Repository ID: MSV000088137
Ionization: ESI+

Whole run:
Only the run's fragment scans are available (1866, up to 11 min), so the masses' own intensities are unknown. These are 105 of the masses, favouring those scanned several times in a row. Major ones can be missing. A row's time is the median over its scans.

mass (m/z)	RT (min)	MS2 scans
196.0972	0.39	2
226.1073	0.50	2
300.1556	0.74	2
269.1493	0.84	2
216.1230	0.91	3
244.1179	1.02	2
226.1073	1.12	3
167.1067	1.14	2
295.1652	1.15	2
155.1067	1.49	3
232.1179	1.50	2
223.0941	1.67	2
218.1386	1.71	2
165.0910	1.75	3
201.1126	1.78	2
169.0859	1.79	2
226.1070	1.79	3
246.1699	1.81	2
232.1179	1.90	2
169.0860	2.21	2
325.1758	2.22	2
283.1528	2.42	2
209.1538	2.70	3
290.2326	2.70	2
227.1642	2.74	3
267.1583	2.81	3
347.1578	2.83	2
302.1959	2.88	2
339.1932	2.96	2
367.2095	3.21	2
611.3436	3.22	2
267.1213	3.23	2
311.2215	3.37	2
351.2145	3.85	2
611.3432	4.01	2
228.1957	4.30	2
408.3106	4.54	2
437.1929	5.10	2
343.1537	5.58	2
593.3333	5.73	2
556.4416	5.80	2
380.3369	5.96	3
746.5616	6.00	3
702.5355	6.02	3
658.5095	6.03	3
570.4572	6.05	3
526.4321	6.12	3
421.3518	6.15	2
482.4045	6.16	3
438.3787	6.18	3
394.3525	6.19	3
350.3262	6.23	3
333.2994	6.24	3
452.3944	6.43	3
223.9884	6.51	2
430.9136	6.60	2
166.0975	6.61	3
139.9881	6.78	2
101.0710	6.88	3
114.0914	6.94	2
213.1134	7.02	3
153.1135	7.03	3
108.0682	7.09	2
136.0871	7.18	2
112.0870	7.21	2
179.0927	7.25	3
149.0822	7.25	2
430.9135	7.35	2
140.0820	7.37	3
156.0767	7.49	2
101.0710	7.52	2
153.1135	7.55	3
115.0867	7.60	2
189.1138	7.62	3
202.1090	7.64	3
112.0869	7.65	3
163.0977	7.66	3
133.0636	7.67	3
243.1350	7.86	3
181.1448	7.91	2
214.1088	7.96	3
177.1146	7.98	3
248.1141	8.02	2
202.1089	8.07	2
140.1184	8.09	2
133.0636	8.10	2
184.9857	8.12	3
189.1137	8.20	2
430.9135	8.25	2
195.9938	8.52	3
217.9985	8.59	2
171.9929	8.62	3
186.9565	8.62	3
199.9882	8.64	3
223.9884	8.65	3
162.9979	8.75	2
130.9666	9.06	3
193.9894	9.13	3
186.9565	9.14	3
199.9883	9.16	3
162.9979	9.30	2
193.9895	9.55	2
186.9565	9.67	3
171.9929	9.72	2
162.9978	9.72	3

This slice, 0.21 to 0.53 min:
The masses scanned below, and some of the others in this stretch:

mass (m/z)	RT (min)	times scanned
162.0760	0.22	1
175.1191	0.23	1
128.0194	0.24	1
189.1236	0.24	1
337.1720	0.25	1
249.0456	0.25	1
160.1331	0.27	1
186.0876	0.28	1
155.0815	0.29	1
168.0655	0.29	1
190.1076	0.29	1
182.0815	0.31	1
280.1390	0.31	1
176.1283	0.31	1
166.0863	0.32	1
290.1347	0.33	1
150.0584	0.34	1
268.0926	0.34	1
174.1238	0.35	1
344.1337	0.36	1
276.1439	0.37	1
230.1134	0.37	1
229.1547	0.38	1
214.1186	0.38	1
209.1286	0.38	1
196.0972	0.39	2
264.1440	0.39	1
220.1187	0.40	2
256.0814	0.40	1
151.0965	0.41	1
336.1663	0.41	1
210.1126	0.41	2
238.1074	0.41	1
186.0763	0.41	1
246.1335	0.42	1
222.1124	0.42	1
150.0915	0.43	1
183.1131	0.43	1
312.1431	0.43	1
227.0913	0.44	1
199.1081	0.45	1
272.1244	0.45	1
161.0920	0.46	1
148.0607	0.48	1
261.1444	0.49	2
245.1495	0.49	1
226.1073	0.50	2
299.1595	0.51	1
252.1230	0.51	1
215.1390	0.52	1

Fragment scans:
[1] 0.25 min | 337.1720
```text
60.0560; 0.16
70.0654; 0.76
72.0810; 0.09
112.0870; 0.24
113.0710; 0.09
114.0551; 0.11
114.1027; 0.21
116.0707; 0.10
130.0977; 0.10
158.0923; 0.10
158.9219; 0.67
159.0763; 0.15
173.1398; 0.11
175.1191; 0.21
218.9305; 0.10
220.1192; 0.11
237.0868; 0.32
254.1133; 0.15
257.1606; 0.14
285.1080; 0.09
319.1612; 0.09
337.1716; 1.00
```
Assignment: Likely formula C12H24N4O7 ([M+H]+, ion C12H25N4O7+). Estimated probability 0.95.
Peak formulas, by exact mass: 70.0654 C4H8N+ | 72.0810 C4H10N+ | 112.0870 C5H10N3+ | 113.0710 C5H9N2O+ | 114.0551 C5H8NO2+ | 114.1027 C5H12N3+ | 116.0707 C5H10NO2+ | 130.0977 C5H12N3O+ | 158.0923 C6H12N3O2+ | 159.0763 C6H11N2O3+ | 173.1398 C7H17N4O+ | 175.1191 C6H15N4O2+ | 237.0868 C11H13N2O4+ | 254.1133 C11H16N3O4+ | 257.1606 C11H21N4O3+ loss of CH4O4 | 319.1612 C12H23N4O6+ loss of H2O | 337.1716 precursor

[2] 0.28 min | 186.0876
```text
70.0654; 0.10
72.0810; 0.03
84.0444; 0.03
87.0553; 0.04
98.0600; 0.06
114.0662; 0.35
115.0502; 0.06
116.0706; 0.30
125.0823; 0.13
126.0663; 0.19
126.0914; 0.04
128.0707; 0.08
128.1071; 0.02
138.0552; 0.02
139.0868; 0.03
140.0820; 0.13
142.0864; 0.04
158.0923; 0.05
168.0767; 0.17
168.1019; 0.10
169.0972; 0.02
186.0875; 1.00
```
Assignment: Composition C7H12N3O3+; not identified further. Estimated probability 0.99.
Peak formulas, by exact mass: 70.0654 C4H8N+ | 72.0810 C4H10N+ | 84.0444 C4H6NO+ | 87.0553 C3H7N2O+ loss of C4H5NO2 | 98.0600 C5H8NO+ loss of C2H4N2O2 | 114.0662 C4H8N3O+ loss of C3H4O2 | 115.0502 C4H7N2O2+ loss of C3H5NO | 116.0706 C5H10NO2+ loss of C2H2N2O | 126.0663 C5H8N3O+ loss of C2H4O2 | 128.0707 C6H10NO2+ loss of CH2N2O | 140.0820 C6H10N3O+ loss of CH2O2 | 158.0923 C6H12N3O2+ loss of CO | 168.0767 C7H10N3O2+ loss of H2O | 186.0875 precursor

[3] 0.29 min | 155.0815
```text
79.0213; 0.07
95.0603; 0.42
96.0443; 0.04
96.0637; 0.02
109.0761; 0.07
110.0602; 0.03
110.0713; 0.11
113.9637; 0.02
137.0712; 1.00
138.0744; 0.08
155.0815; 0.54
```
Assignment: Likely formula C7H10N2O2 ([M+H]+, ion C7H11N2O2+). Estimated probability 0.99.
Ranked candidates for C7H10N2O2 [M+H]+: 3-(1-methylimidazol-4-yl)propanoic acid, Cn1cnc(CCC(=O)O)c1 13% | other 87%
Peak formulas, by exact mass: 95.0603 C5H7N2+ loss of C2H4O2 | 109.0761 C6H9N2+ loss of CH2O2 | 137.0712 C7H9N2O+ loss of H2O | 155.0815 precursor

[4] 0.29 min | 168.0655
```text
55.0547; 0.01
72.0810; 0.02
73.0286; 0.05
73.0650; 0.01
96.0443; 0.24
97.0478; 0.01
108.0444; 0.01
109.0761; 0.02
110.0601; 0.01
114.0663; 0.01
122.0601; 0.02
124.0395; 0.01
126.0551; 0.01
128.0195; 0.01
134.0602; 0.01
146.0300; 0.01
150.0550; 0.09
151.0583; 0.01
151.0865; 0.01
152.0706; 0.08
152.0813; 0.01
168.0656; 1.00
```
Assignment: Composition C8H10NO3+; not identified further. Estimated probability 1.00.
Peak formulas, by exact mass: 73.0286 C3H5O2+ loss of C5H5NO | 96.0443 C5H6NO+ loss of C3H4O2 | 110.0601 C6H8NO+ loss of C2H2O2 | 122.0601 C7H8NO+ loss of CH2O2 | 126.0551 C6H8NO2+ loss of C2H2O | 150.0550 C8H8NO2+ loss of H2O | 168.0656 precursor

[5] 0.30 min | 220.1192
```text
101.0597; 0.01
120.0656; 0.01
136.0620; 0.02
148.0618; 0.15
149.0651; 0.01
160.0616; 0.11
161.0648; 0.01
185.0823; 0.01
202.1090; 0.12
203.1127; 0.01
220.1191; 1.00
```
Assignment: [M+H]+ of C10H13N5O, probably Zeatin, CC(=CCNc1nc[nH]c2ncnc1-2)CO. Estimated probability 0.88.
Ranked candidates for C10H13N5O [M+H]+: Zeatin, CC(=CCNc1nc[nH]c2ncnc1-2)CO 88% | other 12%
Peak formulas, by exact mass: 136.0620 C5H6N5+ protonated adenine | 148.0618 C6H6N5+ (piece *CNc1nc[nH]c2ncnc1-2) | 160.0616 C7H6N5+ loss of C3H8O | 185.0823 C10H9N4+ loss of H2O + NH3 | 202.1090 C10H12N5+ loss of H2O | 220.1191 precursor

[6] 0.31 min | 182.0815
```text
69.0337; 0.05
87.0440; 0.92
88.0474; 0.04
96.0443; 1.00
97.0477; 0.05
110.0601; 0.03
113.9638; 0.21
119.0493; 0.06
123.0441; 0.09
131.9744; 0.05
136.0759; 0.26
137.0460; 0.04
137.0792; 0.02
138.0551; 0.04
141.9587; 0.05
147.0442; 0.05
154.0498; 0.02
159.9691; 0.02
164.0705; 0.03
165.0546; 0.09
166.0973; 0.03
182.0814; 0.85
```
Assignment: Composition C9H12NO3+; not identified further. May be an in-source fragment. Estimated probability 1.00.
Peak formulas, by exact mass: 69.0337 C4H5O+ | 87.0440 C4H7O2+ loss of C5H5NO | 96.0443 C5H6NO+ loss of C4H6O2 | 119.0493 C8H7O+ loss of CH5NO2 | 123.0441 C7H7O2+ loss of C2H5NO | 136.0759 C8H10NO+ loss of CH2O2 | 138.0551 C7H8NO2+ loss of C2H4O | 147.0442 C9H7O2+ loss of H2O + NH3 | 165.0546 C9H9O3+ loss of NH3 | 182.0814 precursor

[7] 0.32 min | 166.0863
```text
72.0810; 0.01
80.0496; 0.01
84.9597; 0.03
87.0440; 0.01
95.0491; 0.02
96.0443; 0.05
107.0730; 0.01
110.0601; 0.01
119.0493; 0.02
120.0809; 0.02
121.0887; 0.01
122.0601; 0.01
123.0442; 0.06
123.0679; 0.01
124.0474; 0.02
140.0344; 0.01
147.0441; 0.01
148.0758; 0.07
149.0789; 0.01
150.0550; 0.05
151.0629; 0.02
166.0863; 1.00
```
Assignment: Composition C9H12NO2+; not identified further. Estimated probability 1.00.
Peak formulas, by exact mass: 80.0496 C5H6N+ loss of C4H6O2 | 87.0440 C4H7O2+ loss of C5H5N | 95.0491 C6H7O+ loss of C3H5NO | 96.0443 C5H6NO+ loss of C4H6O | 107.0730 C7H9N+• | 110.0601 C6H8NO+ loss of C3H4O | 119.0493 C8H7O+ loss of CH5NO | 120.0809 C8H10N+ loss of CH2O2 | 121.0887 C8H11N+• | 122.0601 C7H8NO+ loss of C2H4O | 123.0442 C7H7O2+ loss of C2H5N | 123.0679 C7H9NO+• | 148.0758 C9H10NO+ loss of H2O | 150.0550 C8H8NO2+ loss of CH4 | 151.0629 C8H9NO2+• | 166.0863 precursor

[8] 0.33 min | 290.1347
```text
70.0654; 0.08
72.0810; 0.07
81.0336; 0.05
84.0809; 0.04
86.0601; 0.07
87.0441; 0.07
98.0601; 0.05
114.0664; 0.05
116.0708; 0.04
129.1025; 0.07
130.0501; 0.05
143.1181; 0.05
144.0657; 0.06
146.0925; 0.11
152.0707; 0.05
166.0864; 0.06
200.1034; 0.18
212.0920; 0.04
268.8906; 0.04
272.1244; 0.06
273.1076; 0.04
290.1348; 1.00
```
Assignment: Likely formula C11H19N3O6 ([M+H]+, ion C11H20N3O6+). Estimated probability 0.71.
Peak formulas, by exact mass: 70.0654 C4H8N+ | 72.0810 C4H10N+ | 81.0336 C5H5O+ | 84.0809 C5H10N+ | 86.0601 C4H8NO+ | 87.0441 C4H7O2+ | 98.0601 C5H8NO+ | 114.0664 C4H8N3O+ | 116.0708 C5H10NO2+ | 129.1025 C6H13N2O+ | 130.0501 C5H8NO3+ | 143.1181 C7H15N2O+ | 144.0657 C6H10NO3+ | 146.0925 C5H12N3O2+ | 152.0707 C8H10NO2+ | 166.0864 C9H12NO2+ | 200.1034 C8H14N3O3+ loss of C3H6O3 | 212.0920 C10H14NO4+ loss of CH6N2O2 | 272.1244 C11H18N3O5+ loss of H2O | 273.1076 C11H17N2O6+ loss of NH3 | 290.1348 precursor

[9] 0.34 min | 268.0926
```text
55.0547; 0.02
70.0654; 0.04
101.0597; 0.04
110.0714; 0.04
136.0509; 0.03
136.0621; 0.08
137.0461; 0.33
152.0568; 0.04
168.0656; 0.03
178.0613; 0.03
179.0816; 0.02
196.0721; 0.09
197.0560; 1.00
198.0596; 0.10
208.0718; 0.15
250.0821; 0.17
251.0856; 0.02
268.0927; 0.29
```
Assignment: Tentative composition C11H14N3O5+. Estimated probability 0.72.
Peak formulas, by exact mass: 101.0597 C5H9O2+ | 196.0721 C8H10N3O3+ loss of C3H4O2 | 197.0560 C8H9N2O4+ loss of C3H5NO | 208.0718 C9H10N3O3+ loss of C2H4O2 | 250.0821 C11H12N3O4+ loss of H2O | 268.0927 precursor

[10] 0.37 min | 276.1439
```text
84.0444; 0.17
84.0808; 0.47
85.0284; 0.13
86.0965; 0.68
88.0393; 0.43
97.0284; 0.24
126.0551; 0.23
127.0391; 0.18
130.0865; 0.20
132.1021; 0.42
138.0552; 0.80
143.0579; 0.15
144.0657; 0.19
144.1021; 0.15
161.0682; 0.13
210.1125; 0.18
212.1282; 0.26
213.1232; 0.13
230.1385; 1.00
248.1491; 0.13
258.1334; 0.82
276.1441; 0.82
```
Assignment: Composition C12H22NO6+; not identified further. Estimated probability 1.00. Likely class: Carboxylic acids and derivatives.
Ranked candidates for C12H23NO7 [M+H-H2O]+: CC(C)CC(NC(C=O)C(O)C(O)C(O)CO)C(=O)O 25% | CC(C)CC(NCC(=O)C(O)C(O)C(O)CO)C(=O)O 6% | other 69%
Peak formulas, by exact mass: 84.0444 C4H6NO+ | 84.0808 C5H10N+ | 85.0284 C4H5O2+ | 86.0965 C5H12N+ | 88.0393 C3H6NO2+ | 97.0284 C5H5O2+ | 126.0551 C6H8NO2+ | 127.0391 C6H7O3+ | 130.0865 C6H12NO2+ | 132.1021 C6H14NO2+ | 138.0552 C7H8NO2+ | 144.0657 C6H10NO3+ | 144.1021 C7H14NO2+ | 210.1125 C11H16NO3+ | 212.1282 C11H18NO3+ loss of CH2O2 + H2O | 230.1385 C11H20NO4+ loss of CH2O2 | 248.1491 C11H22NO5+ loss of CO | 258.1334 C12H20NO5+ loss of H2O | 276.1441 precursor

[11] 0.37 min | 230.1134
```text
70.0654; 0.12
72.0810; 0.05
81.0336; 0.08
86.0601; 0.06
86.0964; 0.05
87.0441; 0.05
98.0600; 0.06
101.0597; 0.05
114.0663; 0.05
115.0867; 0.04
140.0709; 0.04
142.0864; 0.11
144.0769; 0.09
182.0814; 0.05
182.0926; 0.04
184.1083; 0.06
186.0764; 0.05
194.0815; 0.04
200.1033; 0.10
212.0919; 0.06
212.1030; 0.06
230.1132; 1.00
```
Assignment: Likely formula C9H15N3O4 ([M+H]+, ion C9H16N3O4+). Estimated probability 0.74.
Peak formulas, by exact mass: 70.0654 C4H8N+ | 72.0810 C4H10N+ | 81.0336 C5H5O+ | 86.0601 C4H8NO+ | 86.0964 C5H12N+ | 87.0441 C4H7O2+ | 98.0600 C5H8NO+ | 101.0597 C5H9O2+ | 114.0663 C4H8N3O+ | 115.0867 C5H11N2O+ | 140.0709 C7H10NO2+ loss of C2H6N2O2 | 142.0864 C7H12NO2+ loss of C2H4N2O2 | 144.0769 C5H10N3O2+ loss of C4H6O2 | 182.0926 C8H12N3O2+ loss of CH4O2 | 184.1083 C8H14N3O2+ loss of CH2O2 | 186.0764 C8H12NO4+ loss of CH4N2 | 200.1033 C8H14N3O3+ loss of CH2O | 212.1030 C9H14N3O3+ loss of H2O | 230.1132 precursor

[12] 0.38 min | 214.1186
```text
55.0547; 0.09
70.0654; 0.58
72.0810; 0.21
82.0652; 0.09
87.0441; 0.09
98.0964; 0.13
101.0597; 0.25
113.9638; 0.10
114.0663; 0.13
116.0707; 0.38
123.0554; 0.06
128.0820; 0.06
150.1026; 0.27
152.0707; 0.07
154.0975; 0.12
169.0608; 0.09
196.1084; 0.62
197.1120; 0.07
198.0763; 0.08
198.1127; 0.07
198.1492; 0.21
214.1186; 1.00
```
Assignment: Composition C9H16N3O3+; not identified further. Estimated probability 0.99.
Peak formulas, by exact mass: 55.0547 C4H7+ | 70.0654 C4H8N+ | 72.0810 C4H10N+ | 82.0652 C5H8N+ | 87.0441 C4H7O2+ | 98.0964 C6H12N+ | 101.0597 C5H9O2+ | 114.0663 C4H8N3O+ | 116.0707 C5H10NO2+ loss of C4H6N2O | 123.0554 C6H7N2O+ loss of C3H9NO2 | 128.0820 C5H10N3O+ loss of C4H6O2 | 150.1026 C8H12N3+ loss of CH2O2 + H2O | 152.0707 C8H10NO2+ loss of CH6N2O | 154.0975 C7H12N3O+ loss of C2H4O2 | 169.0608 C7H9N2O3+ loss of C2H7N | 196.1084 C9H14N3O2+ loss of H2O | 214.1186 precursor

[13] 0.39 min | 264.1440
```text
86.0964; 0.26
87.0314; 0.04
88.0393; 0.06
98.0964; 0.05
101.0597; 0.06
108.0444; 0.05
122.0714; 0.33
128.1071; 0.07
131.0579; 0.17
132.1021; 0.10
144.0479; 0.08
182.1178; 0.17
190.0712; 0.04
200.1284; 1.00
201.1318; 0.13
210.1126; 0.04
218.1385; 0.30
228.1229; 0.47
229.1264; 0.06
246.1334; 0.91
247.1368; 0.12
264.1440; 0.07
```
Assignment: Likely formula C11H21NO6 ([M+H]+, ion C11H22NO6+). Estimated probability 0.99.
Ranked candidates for C11H21NO6 [M+H]+: CC(C)CC(NCC(=O)C(O)C(O)CO)C(=O)O 19% | CC(C)CC(NCC1(O)OCC(O)C1O)C(=O)O (in silico) 6% | other 75%
Peak formulas, by exact mass: 86.0964 C5H12N+ | 88.0393 C3H6NO2+ | 98.0964 C6H12N+ | 101.0597 C5H9O2+ | 108.0444 C6H6NO+ | 128.1071 C7H14NO+ | 132.1021 C6H14NO2+ | 182.1178 C10H16NO2+ | 190.0712 C7H12NO5+ loss of C4H10O | 200.1284 C10H18NO3+ loss of CH2O2 + H2O | 210.1126 C11H16NO3+ loss of 3 H2O | 218.1385 C10H20NO4+ loss of CH2O2 | 228.1229 C11H18NO4+ loss of 2 H2O | 246.1334 C11H20NO5+ loss of H2O | 264.1440 precursor

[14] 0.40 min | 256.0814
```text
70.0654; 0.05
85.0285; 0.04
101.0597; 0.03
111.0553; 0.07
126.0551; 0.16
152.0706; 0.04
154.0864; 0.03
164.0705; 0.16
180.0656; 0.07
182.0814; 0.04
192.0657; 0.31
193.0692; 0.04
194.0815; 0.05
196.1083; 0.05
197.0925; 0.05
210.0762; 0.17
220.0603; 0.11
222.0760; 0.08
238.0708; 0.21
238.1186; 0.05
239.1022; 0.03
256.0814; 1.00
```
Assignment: Likely formula C11H13NO6 ([M+H]+, ion C11H14NO6+). Estimated probability 0.84.
Ranked candidates for C11H13NO6 [M+H]+: 2-(3,4-dimethyl-2,5-dioxopyrrol-1-yl)pentanedioic acid, CC1=C(C)C(=O)N(C(CCC(=O)O)C(=O)O)C1=O 12% | O=Cc1ccc(CO)n1C(CCC(=O)O)C(=O)O (in silico) 5% | O=C(O)CCC(Nc1ccc(O)c(O)c1)C(=O)O (in silico) 5% | other 78%
Peak formulas, by exact mass: 70.0654 C4H8N+ | 85.0285 C4H5O2+ | 101.0597 C5H9O2+ | 126.0551 C6H8NO2+ | 152.0706 C8H10NO2+ | 154.0864 C8H12NO2+ | 164.0705 C9H10NO2+ loss of C2H4O4 | 180.0656 C9H10NO3+ loss of C2H4O3 | 182.0814 C9H12NO3+ loss of C2H2O3 | 192.0657 C10H10NO3+ loss of CH2O2 + H2O | 194.0815 C10H12NO3+ loss of CH2O3 | 210.0762 C10H12NO4+ loss of CH2O2 | 220.0603 C11H10NO4+ loss of 2 H2O | 238.0708 C11H12NO5+ loss of H2O | 256.0814 precursor

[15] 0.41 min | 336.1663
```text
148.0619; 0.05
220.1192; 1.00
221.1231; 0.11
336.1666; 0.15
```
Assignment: Likely formula C15H21N5O4 ([M+H]+, ion C15H22N5O4+). Estimated probability 0.93.
Peak formulas, by exact mass: 148.0619 C6H6N5+ | 220.1192 C10H14N5O+ | 336.1666 precursor

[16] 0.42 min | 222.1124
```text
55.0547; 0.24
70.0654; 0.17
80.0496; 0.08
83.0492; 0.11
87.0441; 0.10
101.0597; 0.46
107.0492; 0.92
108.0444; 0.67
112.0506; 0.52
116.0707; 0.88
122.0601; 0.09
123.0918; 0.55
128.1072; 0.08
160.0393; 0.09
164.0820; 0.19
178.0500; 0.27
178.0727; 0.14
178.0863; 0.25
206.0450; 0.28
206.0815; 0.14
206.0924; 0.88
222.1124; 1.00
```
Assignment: Likely formula C12H15NO3 ([M+H]+, ion C12H16NO3+). Estimated probability 0.89.
Peak formulas, by exact mass: 55.0547 C4H7+ | 70.0654 C4H8N+ | 80.0496 C5H6N+ | 83.0492 C5H7O+ | 87.0441 C4H7O2+ | 101.0597 C5H9O2+ | 107.0492 C7H7O+ | 108.0444 C6H6NO+ | 116.0707 C5H10NO2+ | 122.0601 C7H8NO+ | 160.0393 C9H6NO2+ | 178.0500 C9H8NO3+ loss of C3H8 | 178.0863 C10H12NO2+ loss of C2H4O | 206.0815 C11H12NO3+ loss of CH4 | 222.1124 precursor

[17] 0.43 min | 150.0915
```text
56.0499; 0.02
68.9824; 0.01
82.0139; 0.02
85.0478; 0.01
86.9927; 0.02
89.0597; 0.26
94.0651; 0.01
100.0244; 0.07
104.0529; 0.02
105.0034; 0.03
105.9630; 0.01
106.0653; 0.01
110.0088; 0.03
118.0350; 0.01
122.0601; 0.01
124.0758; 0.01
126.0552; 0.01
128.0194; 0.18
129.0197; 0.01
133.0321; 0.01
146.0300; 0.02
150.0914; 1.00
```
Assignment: Composition C9H12NO+; not identified further. This ion alone may not settle the call.

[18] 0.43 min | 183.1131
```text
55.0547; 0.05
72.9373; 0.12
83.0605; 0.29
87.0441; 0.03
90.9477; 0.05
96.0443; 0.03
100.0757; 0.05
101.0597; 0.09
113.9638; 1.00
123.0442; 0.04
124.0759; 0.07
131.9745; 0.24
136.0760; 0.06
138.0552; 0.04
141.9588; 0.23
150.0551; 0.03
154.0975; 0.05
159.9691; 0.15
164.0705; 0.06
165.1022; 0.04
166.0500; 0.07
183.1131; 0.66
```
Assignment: Tentative composition C9H15N2O2+. This ion alone may not settle the call. Some main peaks are unassigned, so the spectrum may be mixed.

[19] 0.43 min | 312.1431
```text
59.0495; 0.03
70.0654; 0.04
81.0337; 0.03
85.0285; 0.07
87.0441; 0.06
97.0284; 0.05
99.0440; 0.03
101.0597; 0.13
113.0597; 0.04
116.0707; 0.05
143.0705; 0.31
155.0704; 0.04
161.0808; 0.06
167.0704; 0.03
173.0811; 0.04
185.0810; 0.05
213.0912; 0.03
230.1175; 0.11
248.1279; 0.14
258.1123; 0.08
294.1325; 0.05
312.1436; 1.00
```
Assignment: Likely formula C15H21NO6 ([M+H]+, ion C15H22NO6+). A better scan would help confirm this. Estimated probability 0.78.
Peak formulas, by exact mass: 59.0495 C3H7O+ | 70.0654 C4H8N+ | 81.0337 C5H5O+ | 85.0285 C4H5O2+ | 87.0441 C4H7O2+ | 97.0284 C5H5O2+ | 99.0440 C5H7O2+ | 101.0597 C5H9O2+ | 113.0597 C6H9O2+ | 116.0707 C5H10NO2+ | 143.0705 C7H11O3+ | 155.0704 C8H11O3+ | 161.0808 C7H13O4+ | 167.0704 C9H11O3+ | 173.0811 C8H13O4+ | 185.0810 C9H13O4+ | 213.0912 C14H13O2+ | 230.1175 C14H16NO2+ | 248.1279 C14H18NO3+ loss of CH2O2 + H2O | 258.1123 C15H16NO3+ loss of 3 H2O | 312.1436 precursor

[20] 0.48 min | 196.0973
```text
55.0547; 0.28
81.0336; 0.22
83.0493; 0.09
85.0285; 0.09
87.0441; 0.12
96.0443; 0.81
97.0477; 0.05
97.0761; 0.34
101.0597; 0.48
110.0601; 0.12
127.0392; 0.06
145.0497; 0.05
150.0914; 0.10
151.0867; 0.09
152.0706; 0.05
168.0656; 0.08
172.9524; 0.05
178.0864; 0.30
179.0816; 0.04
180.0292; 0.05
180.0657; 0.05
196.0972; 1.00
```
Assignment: Likely formula C10H13NO3 ([M+H]+, ion C10H14NO3+). Estimated probability 0.74.
Peak formulas, by exact mass: 55.0547 C4H7+ | 81.0336 C5H5O+ | 83.0493 C5H7O+ | 85.0285 C4H5O2+ | 87.0441 C4H7O2+ | 96.0443 C5H6NO+ | 101.0597 C5H9O2+ loss of C5H5NO | 110.0601 C6H8NO+ loss of C4H6O2 | 127.0392 C6H7O3+ loss of C4H7N | 150.0914 C9H12NO+ loss of CH2O2 | 152.0706 C8H10NO2+ loss of C2H4O | 168.0656 C8H10NO3+ loss of C2H4 | 178.0864 C10H12NO2+ loss of H2O | 180.0657 C9H10NO3+ loss of CH4 | 196.0972 precursor

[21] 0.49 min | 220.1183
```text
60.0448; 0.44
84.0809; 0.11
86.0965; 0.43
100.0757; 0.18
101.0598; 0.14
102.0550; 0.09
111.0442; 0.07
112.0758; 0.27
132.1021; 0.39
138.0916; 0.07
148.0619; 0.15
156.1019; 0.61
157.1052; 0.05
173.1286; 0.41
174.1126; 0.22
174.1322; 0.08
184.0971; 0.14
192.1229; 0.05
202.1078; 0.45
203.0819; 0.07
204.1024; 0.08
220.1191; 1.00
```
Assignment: Composition C9H18NO5+; not identified further. Estimated probability 1.00.
Peak formulas, by exact mass: 60.0448 C2H6NO+ | 84.0809 C5H10N+ | 86.0965 C5H12N+ | 100.0757 C5H10NO+ | 101.0598 C5H9O2+ | 102.0550 C4H8NO2+ | 111.0442 C6H7O2+ | 112.0758 C6H10NO+ | 132.1021 C6H14NO2+ loss of C3H4O3 | 138.0916 C8H12NO+ | 156.1019 C8H14NO2+ loss of CH2O2 + H2O | 174.1126 C8H16NO3+ loss of CH2O2 | 184.0971 C9H14NO3+ loss of 2 H2O | 192.1229 C8H18NO4+ loss of CO | 202.1078 C9H16NO4+ loss of H2O | 220.1191 precursor

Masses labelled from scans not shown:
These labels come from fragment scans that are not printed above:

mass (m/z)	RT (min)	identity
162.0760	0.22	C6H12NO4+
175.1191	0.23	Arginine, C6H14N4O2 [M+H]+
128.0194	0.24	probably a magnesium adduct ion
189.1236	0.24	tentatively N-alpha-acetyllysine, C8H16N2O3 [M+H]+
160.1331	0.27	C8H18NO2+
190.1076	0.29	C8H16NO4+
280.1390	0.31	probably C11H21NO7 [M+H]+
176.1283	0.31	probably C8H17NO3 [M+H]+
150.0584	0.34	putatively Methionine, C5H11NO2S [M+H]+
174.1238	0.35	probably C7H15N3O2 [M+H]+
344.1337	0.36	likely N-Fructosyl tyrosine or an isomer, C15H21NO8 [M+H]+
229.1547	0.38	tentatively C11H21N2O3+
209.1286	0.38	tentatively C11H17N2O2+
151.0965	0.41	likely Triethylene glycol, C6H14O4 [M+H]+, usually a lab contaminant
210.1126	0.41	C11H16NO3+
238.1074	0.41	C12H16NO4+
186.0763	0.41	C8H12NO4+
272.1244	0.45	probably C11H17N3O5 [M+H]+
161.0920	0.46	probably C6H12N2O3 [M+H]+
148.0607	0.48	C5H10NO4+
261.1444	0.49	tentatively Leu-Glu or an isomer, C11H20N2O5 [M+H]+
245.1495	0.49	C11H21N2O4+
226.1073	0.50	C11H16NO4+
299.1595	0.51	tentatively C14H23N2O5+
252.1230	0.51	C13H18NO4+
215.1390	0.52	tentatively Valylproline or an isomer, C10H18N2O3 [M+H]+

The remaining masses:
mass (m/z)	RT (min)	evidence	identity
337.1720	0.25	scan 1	probably C12H24N4O7 [M+H]+
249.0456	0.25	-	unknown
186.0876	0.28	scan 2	C7H12N3O3+
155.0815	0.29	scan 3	probably C7H10N2O2 [M+H]+
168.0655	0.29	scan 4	C8H10NO3+
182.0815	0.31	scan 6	C9H12NO3+
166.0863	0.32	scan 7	C9H12NO2+
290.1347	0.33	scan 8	probably C11H19N3O6 [M+H]+
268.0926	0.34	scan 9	tentatively C11H14N3O5+
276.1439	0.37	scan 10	C12H22NO6+
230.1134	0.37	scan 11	probably C9H15N3O4 [M+H]+
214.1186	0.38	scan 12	C9H16N3O3+
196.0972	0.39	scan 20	probably C10H13NO3 [M+H]+
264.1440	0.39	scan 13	probably C11H21NO6 [M+H]+
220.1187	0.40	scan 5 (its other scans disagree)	likely Zeatin, C10H13N5O [M+H]+
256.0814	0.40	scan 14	probably C11H13NO6 [M+H]+
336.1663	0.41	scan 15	probably C15H21N5O4 [M+H]+
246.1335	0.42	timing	probably [M+H-H2O]+ of the molecule that gives 264.1440 (C11H21NO6)
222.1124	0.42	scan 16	probably C12H15NO3 [M+H]+
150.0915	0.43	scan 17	probably C9H12NO+
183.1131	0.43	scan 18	tentatively C9H15N2O2+ (the spectrum may be mixed)
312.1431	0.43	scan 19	probably C15H21NO6 [M+H]+
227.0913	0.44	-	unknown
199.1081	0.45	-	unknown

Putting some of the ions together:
- At 0.39 min, 2 masses probably come from one molecule, C11H21NO6: 264.1440 [M+H]+ and 246.1335 [M+H-H2O]+.